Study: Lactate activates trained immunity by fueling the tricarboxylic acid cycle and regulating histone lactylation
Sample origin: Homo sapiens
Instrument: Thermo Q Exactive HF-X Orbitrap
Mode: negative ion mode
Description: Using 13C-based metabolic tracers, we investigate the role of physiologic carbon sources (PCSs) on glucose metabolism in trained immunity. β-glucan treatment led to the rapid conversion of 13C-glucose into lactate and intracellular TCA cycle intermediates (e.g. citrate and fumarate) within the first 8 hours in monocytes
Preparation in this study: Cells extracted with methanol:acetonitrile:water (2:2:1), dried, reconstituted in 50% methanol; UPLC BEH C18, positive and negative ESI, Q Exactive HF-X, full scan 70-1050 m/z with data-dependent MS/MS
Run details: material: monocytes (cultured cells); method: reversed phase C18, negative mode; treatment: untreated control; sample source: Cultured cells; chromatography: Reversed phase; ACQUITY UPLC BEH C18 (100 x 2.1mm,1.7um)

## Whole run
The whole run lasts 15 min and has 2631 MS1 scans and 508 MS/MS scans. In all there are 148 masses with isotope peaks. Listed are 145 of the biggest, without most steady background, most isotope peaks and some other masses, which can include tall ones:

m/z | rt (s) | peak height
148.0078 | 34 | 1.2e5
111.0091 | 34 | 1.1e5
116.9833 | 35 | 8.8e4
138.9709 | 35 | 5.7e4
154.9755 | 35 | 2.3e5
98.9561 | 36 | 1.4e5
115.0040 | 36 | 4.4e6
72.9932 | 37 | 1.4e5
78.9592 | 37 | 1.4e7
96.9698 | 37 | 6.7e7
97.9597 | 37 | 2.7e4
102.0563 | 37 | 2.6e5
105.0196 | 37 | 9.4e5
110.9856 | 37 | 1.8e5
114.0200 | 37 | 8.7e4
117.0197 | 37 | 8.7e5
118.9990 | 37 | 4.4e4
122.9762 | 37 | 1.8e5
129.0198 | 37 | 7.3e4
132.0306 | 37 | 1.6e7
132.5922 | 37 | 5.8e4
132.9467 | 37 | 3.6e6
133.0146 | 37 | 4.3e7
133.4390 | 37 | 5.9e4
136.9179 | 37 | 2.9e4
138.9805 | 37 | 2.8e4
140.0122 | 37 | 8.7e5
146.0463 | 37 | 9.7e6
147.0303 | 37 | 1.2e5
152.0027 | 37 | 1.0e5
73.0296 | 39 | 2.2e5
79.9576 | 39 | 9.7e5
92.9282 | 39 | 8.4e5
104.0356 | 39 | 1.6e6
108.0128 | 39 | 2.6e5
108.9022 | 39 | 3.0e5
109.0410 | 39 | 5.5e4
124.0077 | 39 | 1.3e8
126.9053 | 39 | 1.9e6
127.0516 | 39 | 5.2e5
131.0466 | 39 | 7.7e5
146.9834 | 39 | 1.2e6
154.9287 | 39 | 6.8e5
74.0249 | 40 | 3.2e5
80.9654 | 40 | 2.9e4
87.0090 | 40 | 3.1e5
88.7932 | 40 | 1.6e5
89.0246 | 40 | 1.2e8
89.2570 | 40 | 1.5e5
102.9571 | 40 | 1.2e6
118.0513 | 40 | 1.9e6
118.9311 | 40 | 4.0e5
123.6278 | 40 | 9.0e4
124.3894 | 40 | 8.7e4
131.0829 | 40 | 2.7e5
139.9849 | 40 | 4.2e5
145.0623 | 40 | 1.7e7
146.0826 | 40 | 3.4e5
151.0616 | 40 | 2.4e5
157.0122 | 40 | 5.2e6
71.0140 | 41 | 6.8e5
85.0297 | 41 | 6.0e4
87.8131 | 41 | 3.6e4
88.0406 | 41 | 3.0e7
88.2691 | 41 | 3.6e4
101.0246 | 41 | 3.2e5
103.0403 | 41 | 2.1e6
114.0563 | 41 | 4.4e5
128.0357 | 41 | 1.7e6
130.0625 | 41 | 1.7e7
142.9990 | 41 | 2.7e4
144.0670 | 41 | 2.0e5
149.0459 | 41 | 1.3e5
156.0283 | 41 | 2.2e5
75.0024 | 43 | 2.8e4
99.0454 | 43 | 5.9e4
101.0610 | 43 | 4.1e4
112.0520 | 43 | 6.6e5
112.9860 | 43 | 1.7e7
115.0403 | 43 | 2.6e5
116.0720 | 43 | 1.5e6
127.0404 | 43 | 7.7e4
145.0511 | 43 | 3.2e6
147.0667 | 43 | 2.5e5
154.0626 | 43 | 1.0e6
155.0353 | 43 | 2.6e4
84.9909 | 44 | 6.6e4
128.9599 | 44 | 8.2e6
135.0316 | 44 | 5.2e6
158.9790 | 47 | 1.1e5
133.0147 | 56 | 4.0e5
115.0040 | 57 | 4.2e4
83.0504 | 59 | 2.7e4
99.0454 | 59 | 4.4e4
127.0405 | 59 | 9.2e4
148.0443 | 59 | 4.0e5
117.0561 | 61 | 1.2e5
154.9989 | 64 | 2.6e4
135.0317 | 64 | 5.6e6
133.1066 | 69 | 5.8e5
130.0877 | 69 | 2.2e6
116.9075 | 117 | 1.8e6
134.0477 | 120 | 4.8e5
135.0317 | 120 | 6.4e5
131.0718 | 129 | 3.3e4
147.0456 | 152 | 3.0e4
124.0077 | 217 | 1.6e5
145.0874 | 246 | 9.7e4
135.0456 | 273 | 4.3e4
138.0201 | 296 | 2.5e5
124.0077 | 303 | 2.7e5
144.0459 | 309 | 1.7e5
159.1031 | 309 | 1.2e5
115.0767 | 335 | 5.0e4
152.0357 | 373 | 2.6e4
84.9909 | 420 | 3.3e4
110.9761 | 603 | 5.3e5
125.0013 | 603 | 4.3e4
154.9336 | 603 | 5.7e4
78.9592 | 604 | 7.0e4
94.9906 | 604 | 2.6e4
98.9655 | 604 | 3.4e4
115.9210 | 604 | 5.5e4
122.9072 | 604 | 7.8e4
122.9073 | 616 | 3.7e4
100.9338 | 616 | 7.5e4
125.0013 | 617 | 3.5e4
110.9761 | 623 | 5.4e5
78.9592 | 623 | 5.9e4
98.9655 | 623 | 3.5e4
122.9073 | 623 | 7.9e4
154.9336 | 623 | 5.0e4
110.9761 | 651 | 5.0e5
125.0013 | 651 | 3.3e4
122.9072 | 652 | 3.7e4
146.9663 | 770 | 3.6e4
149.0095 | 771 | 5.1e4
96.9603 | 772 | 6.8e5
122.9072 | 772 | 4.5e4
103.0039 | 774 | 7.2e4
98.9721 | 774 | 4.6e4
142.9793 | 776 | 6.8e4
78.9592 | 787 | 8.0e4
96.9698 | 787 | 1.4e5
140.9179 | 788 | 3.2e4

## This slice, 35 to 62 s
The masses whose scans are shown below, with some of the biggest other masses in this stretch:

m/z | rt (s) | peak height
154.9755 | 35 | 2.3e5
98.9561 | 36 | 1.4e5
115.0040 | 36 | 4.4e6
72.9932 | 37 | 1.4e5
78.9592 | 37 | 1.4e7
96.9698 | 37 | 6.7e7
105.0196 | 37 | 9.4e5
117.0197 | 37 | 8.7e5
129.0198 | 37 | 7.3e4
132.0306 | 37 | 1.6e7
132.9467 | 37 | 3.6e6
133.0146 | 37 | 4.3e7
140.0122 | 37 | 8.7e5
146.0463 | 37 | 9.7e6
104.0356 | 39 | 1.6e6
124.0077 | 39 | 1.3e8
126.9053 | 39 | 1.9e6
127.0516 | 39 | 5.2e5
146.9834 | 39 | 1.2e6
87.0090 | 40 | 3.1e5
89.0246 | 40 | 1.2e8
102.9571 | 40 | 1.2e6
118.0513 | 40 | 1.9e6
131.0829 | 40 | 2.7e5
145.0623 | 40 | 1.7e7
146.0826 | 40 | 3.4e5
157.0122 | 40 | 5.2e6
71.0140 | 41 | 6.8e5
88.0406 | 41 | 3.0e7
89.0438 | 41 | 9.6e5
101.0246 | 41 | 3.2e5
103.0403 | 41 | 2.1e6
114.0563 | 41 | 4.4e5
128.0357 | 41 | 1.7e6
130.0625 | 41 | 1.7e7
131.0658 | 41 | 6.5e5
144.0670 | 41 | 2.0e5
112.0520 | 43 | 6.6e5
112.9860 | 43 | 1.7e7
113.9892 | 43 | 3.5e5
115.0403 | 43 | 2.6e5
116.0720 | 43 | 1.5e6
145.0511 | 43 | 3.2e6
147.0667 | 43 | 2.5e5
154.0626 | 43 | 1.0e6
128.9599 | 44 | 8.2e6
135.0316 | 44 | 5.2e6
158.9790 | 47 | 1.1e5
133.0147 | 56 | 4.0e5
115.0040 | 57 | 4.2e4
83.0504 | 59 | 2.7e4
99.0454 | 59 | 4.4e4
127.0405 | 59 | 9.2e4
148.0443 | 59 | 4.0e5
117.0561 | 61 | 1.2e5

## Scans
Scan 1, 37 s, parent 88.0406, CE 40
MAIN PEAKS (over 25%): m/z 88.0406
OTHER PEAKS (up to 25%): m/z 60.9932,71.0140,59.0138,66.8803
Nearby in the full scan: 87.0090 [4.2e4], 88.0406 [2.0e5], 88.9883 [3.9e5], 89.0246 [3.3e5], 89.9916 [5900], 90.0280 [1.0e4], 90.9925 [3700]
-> Composition C3H6NO2-; not identified further. May be an in-source fragment.

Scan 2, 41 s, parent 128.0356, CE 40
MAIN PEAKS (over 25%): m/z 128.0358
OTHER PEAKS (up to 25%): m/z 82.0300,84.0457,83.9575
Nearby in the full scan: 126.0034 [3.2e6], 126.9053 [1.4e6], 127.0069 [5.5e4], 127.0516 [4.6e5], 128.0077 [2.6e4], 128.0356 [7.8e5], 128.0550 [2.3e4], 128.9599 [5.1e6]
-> Composition C5H6NO3-; not identified further. Confidence 1.00. Class: Carboxylic acids and derivatives.
Peaks:
- 128.0358 = C5H6NO3- (precursor)
- 84.0457 = C4H6NO- (loss of CO2)
- 82.0300 = C4H4NO- (loss of CH2O2)

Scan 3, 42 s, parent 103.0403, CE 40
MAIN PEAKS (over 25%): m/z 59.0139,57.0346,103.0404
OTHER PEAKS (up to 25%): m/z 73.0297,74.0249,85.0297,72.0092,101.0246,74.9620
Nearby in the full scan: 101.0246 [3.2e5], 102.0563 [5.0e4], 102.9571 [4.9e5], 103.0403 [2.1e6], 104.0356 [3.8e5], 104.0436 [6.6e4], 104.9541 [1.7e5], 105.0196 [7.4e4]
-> Composition C4H7O3-; not identified further. Confidence 1.00.
Peaks:
- 103.0404 = C4H7O3- (precursor)
- 85.0297 = C4H5O2- (loss of H2O)
- 73.0297 = C3H5O2- (loss of CH2O)
- 59.0139 = C2H3O2- (loss of C2H4O)
- 57.0346 = C3H5O- (loss of CH2O2)

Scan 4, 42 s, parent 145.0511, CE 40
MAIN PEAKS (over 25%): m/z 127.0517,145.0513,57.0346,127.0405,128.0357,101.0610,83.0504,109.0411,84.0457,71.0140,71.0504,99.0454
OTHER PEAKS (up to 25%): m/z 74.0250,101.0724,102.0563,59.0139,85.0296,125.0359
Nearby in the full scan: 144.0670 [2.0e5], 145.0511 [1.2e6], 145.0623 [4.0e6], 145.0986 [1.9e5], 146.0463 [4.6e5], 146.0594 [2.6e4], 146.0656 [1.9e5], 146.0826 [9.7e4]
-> Composition C6H9O4-; not identified further. Confidence 1.00. The spectrum may be mixed.
Peaks:
- 145.0513 = C6H9O4- (precursor)
- 127.0405 = C6H7O3- (loss of H2O)
- 101.0610 = C5H9O2- (loss of CO2)
- 99.0454 = C5H7O2- (loss of CH2O2)
- 85.0296 = C4H5O2- (loss of C2H4O2)
- 83.0504 = C5H7O- (loss of CH2O3)
- 71.0504 = C4H7O- (loss of C2H2O3)
- 71.0140 = C3H3O2- (loss of C3H6O2)
- 59.0139 = C2H3O2- (loss of C4H6O2)
- 57.0346 = C3H5O- (loss of C3H4O3)

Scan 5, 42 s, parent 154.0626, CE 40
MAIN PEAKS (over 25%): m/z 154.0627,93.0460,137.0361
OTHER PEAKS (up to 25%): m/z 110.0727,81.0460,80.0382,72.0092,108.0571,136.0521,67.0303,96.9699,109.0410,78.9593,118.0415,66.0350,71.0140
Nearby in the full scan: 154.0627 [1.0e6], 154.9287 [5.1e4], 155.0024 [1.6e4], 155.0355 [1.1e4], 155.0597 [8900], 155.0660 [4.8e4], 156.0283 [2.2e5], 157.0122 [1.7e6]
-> C6H9N3O2, seen as [M-H]-. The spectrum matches histidine, NC(Cc1c[nH]cn1)C(=O)O (MSI level 2). Stereochemistry is not determined. Belongs to Carboxylic acids and derivatives.
Peaks:
- 154.0627 = C6H8N3O2- (precursor)
- 137.0361 = C6H5N2O2- (loss of NH3)
- 136.0521 = C6H6N3O- (loss of H2O)
- 118.0415 = C6H4N3- (loss of 2 H2O)
- 110.0727 = C5H8N3- (loss of CO2)
- 109.0410 = C5H5N2O- (loss of CH3NO)
- 108.0571 = C5H6N3- (loss of CH2O2)
- 93.0460 = C5H5N2- (loss of CH3NO2)
- 81.0460 = C4H5N2- (*Cc1c[nH]cn1)
- 72.0092 = C2H2NO2- (loss of C4H6N2)
- 67.0303 = C3H3N2- (loss of C3H5NO2)
- 66.0350 = C4H4N- (loss of C2H4N2O2)

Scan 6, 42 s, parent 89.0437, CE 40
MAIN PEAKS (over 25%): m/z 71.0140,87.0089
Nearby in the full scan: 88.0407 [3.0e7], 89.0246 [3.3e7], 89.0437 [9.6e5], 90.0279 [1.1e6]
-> C3H6NO2-; most likely C3H7NO2 as [M-H]-. No structure assigned. What was isolated is the M+1 isotope of that ion. Confidence 0.79. The spectrum may be mixed.

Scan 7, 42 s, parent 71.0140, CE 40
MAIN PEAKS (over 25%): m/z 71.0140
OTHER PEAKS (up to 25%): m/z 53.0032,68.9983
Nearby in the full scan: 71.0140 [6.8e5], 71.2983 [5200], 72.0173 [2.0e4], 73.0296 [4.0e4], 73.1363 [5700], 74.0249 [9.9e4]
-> Elutes with scan 1, whose fragments include this mass, so it may be a piece formed before the scan. From this scan alone: C3H3O2-; most likely C3H4O2 as [M-H]-. No structure assigned. Confidence 0.99.
Peaks:
- 71.0140 = C3H3O2- (precursor)
- 53.0032 = C3HO- (loss of H2O)
Chance of each structure for C3H4O2 [M-H]-:
- Acrylic acid, C=CC(=O)O 0.25
- Malondialdehyde, O=CCC=O 0.11
- 2-Hydroxyprop-2-enal, C=C(O)C=O 0.09
- cycloprop-2-ene-1,2-diol, OC1=CC1O 0.07
- 3-methylideneoxiran-2-ol, C=C1OC1O 0.05
- none of these 0.43

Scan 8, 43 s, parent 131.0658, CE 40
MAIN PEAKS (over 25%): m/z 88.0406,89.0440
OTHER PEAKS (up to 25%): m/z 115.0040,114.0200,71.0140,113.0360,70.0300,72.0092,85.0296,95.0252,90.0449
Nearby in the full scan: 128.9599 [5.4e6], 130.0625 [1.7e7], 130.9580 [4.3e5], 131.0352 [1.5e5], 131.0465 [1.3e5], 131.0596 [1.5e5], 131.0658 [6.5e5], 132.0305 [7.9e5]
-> C4H8N3O2-; most likely C4H9N3O2 as [M-H]-. No structure assigned. Confidence 0.83. Class: Carboxylic acids and derivatives. What was isolated is the M+1 isotope of that ion. The spectrum may be mixed.

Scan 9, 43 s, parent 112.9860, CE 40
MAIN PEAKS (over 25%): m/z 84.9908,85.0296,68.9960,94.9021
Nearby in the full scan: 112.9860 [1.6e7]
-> Tentatively Trifluoroacetic acid, O=C(O)C(F)(F)F (C2HF3O2, [M-H]-). Confidence 0.50.
Peaks:
- 84.9908 = CF3O- (loss of CO)
- 68.9960 = CF3- (loss of CO2)
Chance of each structure for C2HF3O2 [M-H]-:
- Trifluoroacetic acid, O=C(O)C(F)(F)F 0.50
- 2,2-difluoro-2-hydroxyacetyl fluoride, O=C(F)C(O)(F)F 0.08
- none of these 0.42

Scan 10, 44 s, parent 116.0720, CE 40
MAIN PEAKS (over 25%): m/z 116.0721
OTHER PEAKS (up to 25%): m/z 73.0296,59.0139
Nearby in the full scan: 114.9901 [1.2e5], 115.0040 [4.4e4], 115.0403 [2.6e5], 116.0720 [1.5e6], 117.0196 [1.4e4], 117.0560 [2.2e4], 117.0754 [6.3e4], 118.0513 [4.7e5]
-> C5H10NO2-; most likely C5H11NO2 as [M-H]-. No structure assigned. Confidence 0.98.
Peaks:
- 116.0721 = C5H10NO2- (precursor)
- 73.0296 = C3H5O2- (loss of C2H5N)
- 59.0139 = C2H3O2- (loss of C3H7N)

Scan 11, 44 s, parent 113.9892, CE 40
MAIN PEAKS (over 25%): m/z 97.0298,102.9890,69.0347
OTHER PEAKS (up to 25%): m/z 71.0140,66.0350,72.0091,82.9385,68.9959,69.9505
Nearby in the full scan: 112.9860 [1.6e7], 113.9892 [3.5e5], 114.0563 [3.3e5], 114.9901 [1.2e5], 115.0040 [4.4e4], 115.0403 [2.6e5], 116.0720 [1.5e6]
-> Ion formula probably C2F3O2-. What was isolated is the M+1 isotope of that ion.

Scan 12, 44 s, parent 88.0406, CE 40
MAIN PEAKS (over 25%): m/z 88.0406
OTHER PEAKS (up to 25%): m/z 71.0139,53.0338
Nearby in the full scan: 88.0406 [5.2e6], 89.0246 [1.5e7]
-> Composition C3H6NO2-; not identified further. May be an in-source fragment. Confidence 0.93.
Peaks:
- 88.0406 = C3H6NO2- (precursor)
- 71.0139 = C3H3O2- (loss of NH3)

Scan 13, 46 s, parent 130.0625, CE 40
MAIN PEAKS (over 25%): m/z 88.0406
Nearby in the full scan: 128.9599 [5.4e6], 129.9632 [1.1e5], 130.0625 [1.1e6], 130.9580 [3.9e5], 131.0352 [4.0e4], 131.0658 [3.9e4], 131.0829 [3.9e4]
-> C4H8N3O2-; most likely C4H9N3O2 as [M-H]-. No structure assigned. A better scan would help confirm this. Confidence 0.81.
Peaks:
- 88.0406 = C3H6NO2- (loss of CH2N2)
Chance of each structure for C4H9N3O2 [M-H]-:
- Creatine, CN(CC(=O)O)C(=N)N 0.13
- none of these 0.87

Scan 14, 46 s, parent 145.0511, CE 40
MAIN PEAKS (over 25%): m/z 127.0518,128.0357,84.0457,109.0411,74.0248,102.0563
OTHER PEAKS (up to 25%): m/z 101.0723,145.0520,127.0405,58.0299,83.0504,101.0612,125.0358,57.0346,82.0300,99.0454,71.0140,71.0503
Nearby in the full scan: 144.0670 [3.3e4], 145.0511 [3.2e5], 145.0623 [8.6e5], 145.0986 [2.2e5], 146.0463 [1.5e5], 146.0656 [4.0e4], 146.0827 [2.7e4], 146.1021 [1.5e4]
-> Ion formula probably C6H9O4-. Much of the strong signal is not assigned to this ion. The spectrum may be mixed.

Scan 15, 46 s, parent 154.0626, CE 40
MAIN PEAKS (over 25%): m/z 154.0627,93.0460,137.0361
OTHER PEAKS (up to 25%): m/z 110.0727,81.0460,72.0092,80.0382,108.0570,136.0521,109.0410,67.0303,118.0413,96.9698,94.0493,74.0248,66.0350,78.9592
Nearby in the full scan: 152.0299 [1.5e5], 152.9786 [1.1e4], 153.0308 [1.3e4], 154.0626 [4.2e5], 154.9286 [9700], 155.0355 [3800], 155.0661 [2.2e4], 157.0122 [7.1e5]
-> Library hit: histidine; C6H9N3O2; [M-H]-; NC(Cc1c[nH]cn1)C(=O)O. Compound class: Organic acids and derivatives > Carboxylic acids and derivatives.
Peaks:
- 154.0627 = C6H8N3O2- (precursor)
- 137.0361 = C6H5N2O2- (loss of NH3)
- 136.0521 = C6H6N3O- (loss of H2O)
- 118.0413 = C6H4N3- (loss of 2 H2O)
- 110.0727 = C5H8N3- (loss of CO2)
- 109.0410 = C5H5N2O- (loss of CH3NO)
- 108.0570 = C5H6N3- (loss of CH2O2)
- 93.0460 = C5H5N2- (loss of CH3NO2)
- 81.0460 = C4H5N2- (*Cc1c[nH]cn1)
- 74.0248 = C2H4NO2- glycinate
- 72.0092 = C2H2NO2- (loss of C4H6N2)
- 67.0303 = C3H3N2- (loss of C3H5NO2)
- 66.0350 = C4H4N- (loss of C2H4N2O2)

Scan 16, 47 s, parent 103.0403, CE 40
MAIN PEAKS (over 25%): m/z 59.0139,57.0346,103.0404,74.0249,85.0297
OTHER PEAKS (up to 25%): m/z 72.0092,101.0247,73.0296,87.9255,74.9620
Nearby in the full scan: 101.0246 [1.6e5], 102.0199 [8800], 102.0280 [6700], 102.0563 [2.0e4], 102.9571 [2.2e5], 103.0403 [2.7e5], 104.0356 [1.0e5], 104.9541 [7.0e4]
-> Composition C4H7O3-; not identified further. Confidence 1.00.
Peaks:
- 103.0404 = C4H7O3- (precursor)
- 85.0297 = C4H5O2- (loss of H2O)
- 73.0296 = C3H5O2- (loss of CH2O)
- 59.0139 = C2H3O2- (loss of C2H4O)
- 57.0346 = C3H5O- (loss of CH2O2)

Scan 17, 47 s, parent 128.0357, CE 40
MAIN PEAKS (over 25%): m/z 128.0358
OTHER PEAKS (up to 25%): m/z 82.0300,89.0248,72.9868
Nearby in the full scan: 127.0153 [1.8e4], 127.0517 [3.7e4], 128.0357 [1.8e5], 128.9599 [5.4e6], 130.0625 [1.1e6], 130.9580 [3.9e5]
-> Composition C5H6NO3-; not identified further. Confidence 1.00.
Peaks:
- 128.0358 = C5H6NO3- (precursor)
- 89.0248 = C3H5O3- (loss of C2HN)
- 82.0300 = C4H4NO- (loss of CH2O2)

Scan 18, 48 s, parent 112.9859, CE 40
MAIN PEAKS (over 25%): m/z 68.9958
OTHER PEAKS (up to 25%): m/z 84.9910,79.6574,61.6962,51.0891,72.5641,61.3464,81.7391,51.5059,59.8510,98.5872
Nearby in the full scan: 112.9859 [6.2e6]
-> [M-H]- of C2HF3O2; a weak lead is Trifluoroacetic acid, O=C(O)C(F)(F)F or something close to it. Confidence 0.52. Class: Carboxylic acids and derivatives.
Peaks:
- 84.9910 = CF3O- (loss of CO)
- 68.9958 = CF3- (loss of CO2)
Chance of each structure for C2HF3O2 [M-H]-:
- Trifluoroacetic acid, O=C(O)C(F)(F)F 0.48
- none of these 0.52

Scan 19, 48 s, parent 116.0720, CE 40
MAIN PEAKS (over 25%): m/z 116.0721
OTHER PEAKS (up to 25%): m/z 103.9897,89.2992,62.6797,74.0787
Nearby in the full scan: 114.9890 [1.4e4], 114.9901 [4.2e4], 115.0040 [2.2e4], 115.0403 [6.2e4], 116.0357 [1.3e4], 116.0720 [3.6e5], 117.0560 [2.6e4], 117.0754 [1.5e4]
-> Composition C5H10NO2-; not identified further. A better scan would help confirm this.

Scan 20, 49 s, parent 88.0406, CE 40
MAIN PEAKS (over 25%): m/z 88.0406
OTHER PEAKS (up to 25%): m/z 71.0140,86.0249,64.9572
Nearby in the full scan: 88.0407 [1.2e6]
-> Comes out with scan 13, which has this ion among its fragments, so it may be a piece formed before the scan. From this scan alone: Composition C3H6NO2-; not identified further. May be an in-source fragment. Confidence 1.00.
Peaks:
- 88.0406 = C3H6NO2- (precursor)
- 71.0140 = C3H3O2- (loss of NH3)

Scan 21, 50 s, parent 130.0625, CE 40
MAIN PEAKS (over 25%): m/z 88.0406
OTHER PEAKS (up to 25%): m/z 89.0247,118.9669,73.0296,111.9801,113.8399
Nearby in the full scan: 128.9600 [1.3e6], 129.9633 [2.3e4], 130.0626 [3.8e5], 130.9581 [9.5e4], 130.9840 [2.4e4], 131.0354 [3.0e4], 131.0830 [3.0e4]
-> C4H8N3O2-; most likely C4H9N3O2 as [M-H]-. No structure assigned. Confidence 0.87.
Peaks:
- 88.0406 = C3H6NO2- (loss of CH2N2)
Chance of each structure for C4H9N3O2 [M-H]-:
- Creatine, CN(CC(=O)O)C(=N)N 0.14
- none of these 0.86

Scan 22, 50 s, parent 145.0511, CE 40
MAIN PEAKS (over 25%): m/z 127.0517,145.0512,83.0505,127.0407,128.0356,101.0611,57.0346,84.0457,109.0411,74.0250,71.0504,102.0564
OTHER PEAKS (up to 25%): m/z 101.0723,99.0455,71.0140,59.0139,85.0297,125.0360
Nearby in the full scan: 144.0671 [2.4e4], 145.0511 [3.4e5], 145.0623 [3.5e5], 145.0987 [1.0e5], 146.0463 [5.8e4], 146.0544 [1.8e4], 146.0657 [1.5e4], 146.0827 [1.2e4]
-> Composition C6H9O4-; not identified further. The spectrum may be mixed.

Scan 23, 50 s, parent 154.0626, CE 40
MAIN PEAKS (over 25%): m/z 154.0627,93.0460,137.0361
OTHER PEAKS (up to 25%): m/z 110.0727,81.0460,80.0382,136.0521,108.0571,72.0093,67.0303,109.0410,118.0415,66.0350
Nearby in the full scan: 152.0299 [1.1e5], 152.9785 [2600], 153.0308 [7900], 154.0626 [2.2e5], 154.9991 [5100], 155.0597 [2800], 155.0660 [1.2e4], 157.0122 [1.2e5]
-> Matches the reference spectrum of histidine. Formula C6H9N3O2, ion [M-H]-, structure NC(Cc1c[nH]cn1)C(=O)O. Compound class: Organic acids and derivatives / Carboxylic acids and derivatives.
Peaks:
- 154.0627 = C6H8N3O2- (precursor)
- 137.0361 = C6H5N2O2- (loss of NH3)
- 136.0521 = C6H6N3O- (loss of H2O)
- 118.0415 = C6H4N3- (loss of 2 H2O)
- 110.0727 = C5H8N3- (loss of CO2)
- 109.0410 = C5H5N2O- (loss of CH3NO)
- 108.0571 = C5H6N3- (loss of CH2O2)
- 93.0460 = C5H5N2- (loss of CH3NO2)
- 81.0460 = C4H5N2- (*Cc1c[nH]cn1)
- 72.0093 = C2H2NO2- (loss of C4H6N2)
- 67.0303 = C3H3N2- (loss of C3H5NO2)

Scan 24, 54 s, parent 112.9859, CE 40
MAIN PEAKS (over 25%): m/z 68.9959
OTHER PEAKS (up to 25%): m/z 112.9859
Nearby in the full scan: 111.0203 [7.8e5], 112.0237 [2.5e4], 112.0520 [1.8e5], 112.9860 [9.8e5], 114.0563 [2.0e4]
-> Tentatively Trifluoroacetic acid, O=C(O)C(F)(F)F (C2HF3O2, [M-H]-). Confidence 0.60.
Peaks:
- 112.9859 = C2F3O2- (precursor)
- 68.9959 = CF3- (loss of CO2)
Chance of each structure for C2HF3O2 [M-H]-:
- Trifluoroacetic acid, O=C(O)C(F)(F)F 0.60
- 2,2-difluoro-2-hydroxyacetyl fluoride, O=C(F)C(O)(F)F 0.08
- 3,3,4-trifluorodioxetane, FC1OOC1(F)F 0.04
- none of these 0.28

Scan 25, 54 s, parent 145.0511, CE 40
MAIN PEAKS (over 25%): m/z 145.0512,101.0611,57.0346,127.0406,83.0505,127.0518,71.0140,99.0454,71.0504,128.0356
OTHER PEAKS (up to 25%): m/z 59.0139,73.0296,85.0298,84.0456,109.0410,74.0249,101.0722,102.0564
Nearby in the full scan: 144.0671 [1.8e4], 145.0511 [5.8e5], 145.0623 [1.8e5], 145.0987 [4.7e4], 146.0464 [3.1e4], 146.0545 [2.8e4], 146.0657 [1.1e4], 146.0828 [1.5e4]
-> Composition C6H9O4-; not identified further. Confidence 1.00.
Peaks:
- 145.0512 = C6H9O4- (precursor)
- 127.0406 = C6H7O3- (loss of H2O)
- 101.0611 = C5H9O2- (loss of CO2)
- 99.0454 = C5H7O2- (loss of CH2O2)
- 85.0298 = C4H5O2- (loss of C2H4O2)
- 83.0505 = C5H7O- (loss of CH2O3)
- 73.0296 = C3H5O2- (loss of C3H4O2)
- 71.0504 = C4H7O- (loss of C2H2O3)
- 71.0140 = C3H3O2- (loss of C3H6O2)
- 59.0139 = C2H3O2- (loss of C4H6O2)
- 57.0346 = C3H5O- (loss of C3H4O3)

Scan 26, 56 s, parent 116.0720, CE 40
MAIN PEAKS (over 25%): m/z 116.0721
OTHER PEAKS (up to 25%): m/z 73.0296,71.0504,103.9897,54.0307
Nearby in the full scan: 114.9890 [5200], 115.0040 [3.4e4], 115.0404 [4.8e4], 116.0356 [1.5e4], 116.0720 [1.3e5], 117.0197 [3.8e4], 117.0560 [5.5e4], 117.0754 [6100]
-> C5H10NO2-; most likely C5H11NO2 as [M-H]-. No structure assigned. Confidence 0.74.
Peaks:
- 116.0721 = C5H10NO2- (precursor)
- 73.0296 = C3H5O2- (loss of C2H5N)
- 71.0504 = C4H7O- (loss of CH3NO)

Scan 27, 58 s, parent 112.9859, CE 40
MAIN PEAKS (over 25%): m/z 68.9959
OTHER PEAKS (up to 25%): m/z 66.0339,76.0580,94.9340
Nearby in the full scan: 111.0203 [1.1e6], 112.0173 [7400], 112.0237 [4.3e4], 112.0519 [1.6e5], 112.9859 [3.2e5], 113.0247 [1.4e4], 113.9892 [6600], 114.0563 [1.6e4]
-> Tentatively Trifluoroacetic acid, O=C(O)C(F)(F)F (C2HF3O2, [M-H]-). Confidence 0.54. Class: Carboxylic acids and derivatives. A better scan would help confirm this.
Peaks:
- 68.9959 = CF3- (loss of CO2)
Chance of each structure for C2HF3O2 [M-H]-:
- Trifluoroacetic acid, O=C(O)C(F)(F)F 0.54
- 2,2-difluoro-2-hydroxyacetyl fluoride, O=C(F)C(O)(F)F 0.10
- 3,3,4-trifluorodioxetane, FC1OOC1(F)F 0.04
- none of these 0.32

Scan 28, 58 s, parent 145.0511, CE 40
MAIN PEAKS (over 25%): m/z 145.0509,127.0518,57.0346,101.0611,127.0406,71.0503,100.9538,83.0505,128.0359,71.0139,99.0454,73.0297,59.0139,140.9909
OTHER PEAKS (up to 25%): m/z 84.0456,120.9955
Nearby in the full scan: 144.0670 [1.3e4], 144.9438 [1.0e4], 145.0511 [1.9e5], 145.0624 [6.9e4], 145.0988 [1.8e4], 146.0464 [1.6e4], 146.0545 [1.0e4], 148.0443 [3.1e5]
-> Composition C6H9O4-; not identified further. Confidence 1.00.
Peaks:
- 145.0509 = C6H9O4- (precursor)
- 127.0406 = C6H7O3- (loss of H2O)
- 101.0611 = C5H9O2- (loss of CO2)
- 99.0454 = C5H7O2- (loss of CH2O2)
- 83.0505 = C5H7O- (loss of CH2O3)
- 73.0297 = C3H5O2- (loss of C3H4O2)
- 71.0503 = C4H7O- (loss of C2H2O3)
- 71.0139 = C3H3O2- (loss of C3H6O2)
- 59.0139 = C2H3O2- (loss of C4H6O2)
- 57.0346 = C3H5O- (loss of C3H4O3)

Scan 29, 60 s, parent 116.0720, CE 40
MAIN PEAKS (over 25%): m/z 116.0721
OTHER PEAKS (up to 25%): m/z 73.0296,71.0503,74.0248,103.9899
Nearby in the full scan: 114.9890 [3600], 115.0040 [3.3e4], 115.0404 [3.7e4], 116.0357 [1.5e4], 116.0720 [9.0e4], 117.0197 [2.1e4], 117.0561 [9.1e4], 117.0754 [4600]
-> C5H10NO2-; most likely C5H11NO2 as [M-H]-. No structure assigned. Confidence 0.97. Class: Carboxylic acids and derivatives.
Peaks:
- 116.0721 = C5H10NO2- (precursor)
- 74.0248 = C2H4NO2- (loss of C3H6)
- 73.0296 = C3H5O2- (loss of C2H5N)
- 71.0503 = C4H7O- (loss of CH3NO)

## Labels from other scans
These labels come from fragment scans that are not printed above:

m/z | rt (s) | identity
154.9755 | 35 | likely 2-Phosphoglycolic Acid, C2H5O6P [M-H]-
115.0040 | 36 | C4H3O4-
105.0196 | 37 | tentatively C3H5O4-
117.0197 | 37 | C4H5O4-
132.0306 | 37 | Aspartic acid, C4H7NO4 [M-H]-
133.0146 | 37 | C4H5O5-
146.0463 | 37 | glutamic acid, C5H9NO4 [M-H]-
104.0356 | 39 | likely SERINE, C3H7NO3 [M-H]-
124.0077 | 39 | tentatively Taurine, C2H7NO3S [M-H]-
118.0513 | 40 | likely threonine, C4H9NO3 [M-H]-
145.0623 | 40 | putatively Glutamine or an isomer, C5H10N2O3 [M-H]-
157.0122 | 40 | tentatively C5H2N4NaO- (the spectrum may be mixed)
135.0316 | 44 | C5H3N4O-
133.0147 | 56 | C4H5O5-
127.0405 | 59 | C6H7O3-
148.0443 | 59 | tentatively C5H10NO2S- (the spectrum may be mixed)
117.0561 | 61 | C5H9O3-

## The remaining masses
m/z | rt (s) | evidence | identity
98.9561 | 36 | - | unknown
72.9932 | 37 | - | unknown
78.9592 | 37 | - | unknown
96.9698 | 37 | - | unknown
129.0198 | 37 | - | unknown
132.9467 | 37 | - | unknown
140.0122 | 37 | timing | probably [M+Cl]- of the molecule that gives 104.0356 (likely SERINE)
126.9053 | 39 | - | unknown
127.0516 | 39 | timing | probably [M-H-H2O]- of the molecule that gives 145.0623 (putatively Glutamine or an isomer)
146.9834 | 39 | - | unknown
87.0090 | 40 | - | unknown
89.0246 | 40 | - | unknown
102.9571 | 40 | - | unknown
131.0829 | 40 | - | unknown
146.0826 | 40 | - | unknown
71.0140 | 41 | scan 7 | probably C3H4O2 [M-H]-
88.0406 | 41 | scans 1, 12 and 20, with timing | C3H6NO2-, probably an in-source fragment of the molecule that gives 130.0625 (C4H9N3O2)
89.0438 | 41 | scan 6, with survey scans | probably an isotope peak of 88.0406
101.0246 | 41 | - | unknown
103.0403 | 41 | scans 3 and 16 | C4H7O3-
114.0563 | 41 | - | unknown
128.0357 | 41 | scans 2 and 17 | C5H6NO3-
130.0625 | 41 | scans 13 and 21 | probably C4H9N3O2 [M-H]-
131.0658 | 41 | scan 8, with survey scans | probably an isotope peak of 130.0625
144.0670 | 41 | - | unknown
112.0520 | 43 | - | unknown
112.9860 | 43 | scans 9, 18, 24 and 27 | tentatively Trifluoroacetic acid, C2HF3O2 [M-H]-, usually a lab contaminant
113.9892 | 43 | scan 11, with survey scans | probably an isotope peak of 112.9860
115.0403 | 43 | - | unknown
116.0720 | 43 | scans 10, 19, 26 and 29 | probably C5H11NO2 [M-H]-
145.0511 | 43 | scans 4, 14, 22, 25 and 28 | C6H9O4- (the spectrum may be mixed)
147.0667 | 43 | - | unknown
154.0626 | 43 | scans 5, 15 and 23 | putatively histidine, C6H9N3O2 [M-H]-
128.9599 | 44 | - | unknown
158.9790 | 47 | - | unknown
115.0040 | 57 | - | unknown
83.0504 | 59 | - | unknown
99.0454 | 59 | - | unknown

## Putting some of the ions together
- At 39 s, 2 masses probably come from one molecule, likely SERINE (C3H7NO3): 104.0356 [M-H]- and 140.0122 [M+Cl]-.
- At 40 s, 2 masses probably come from one molecule, putatively Glutamine or an isomer (C5H10N2O3): 145.0623 [M-H]- and 127.0516 [M-H-H2O]-.
- At 41 s, 2 masses probably come from one molecule, C4H9N3O2: 130.0625 [M-H]- and 88.0406 fragment.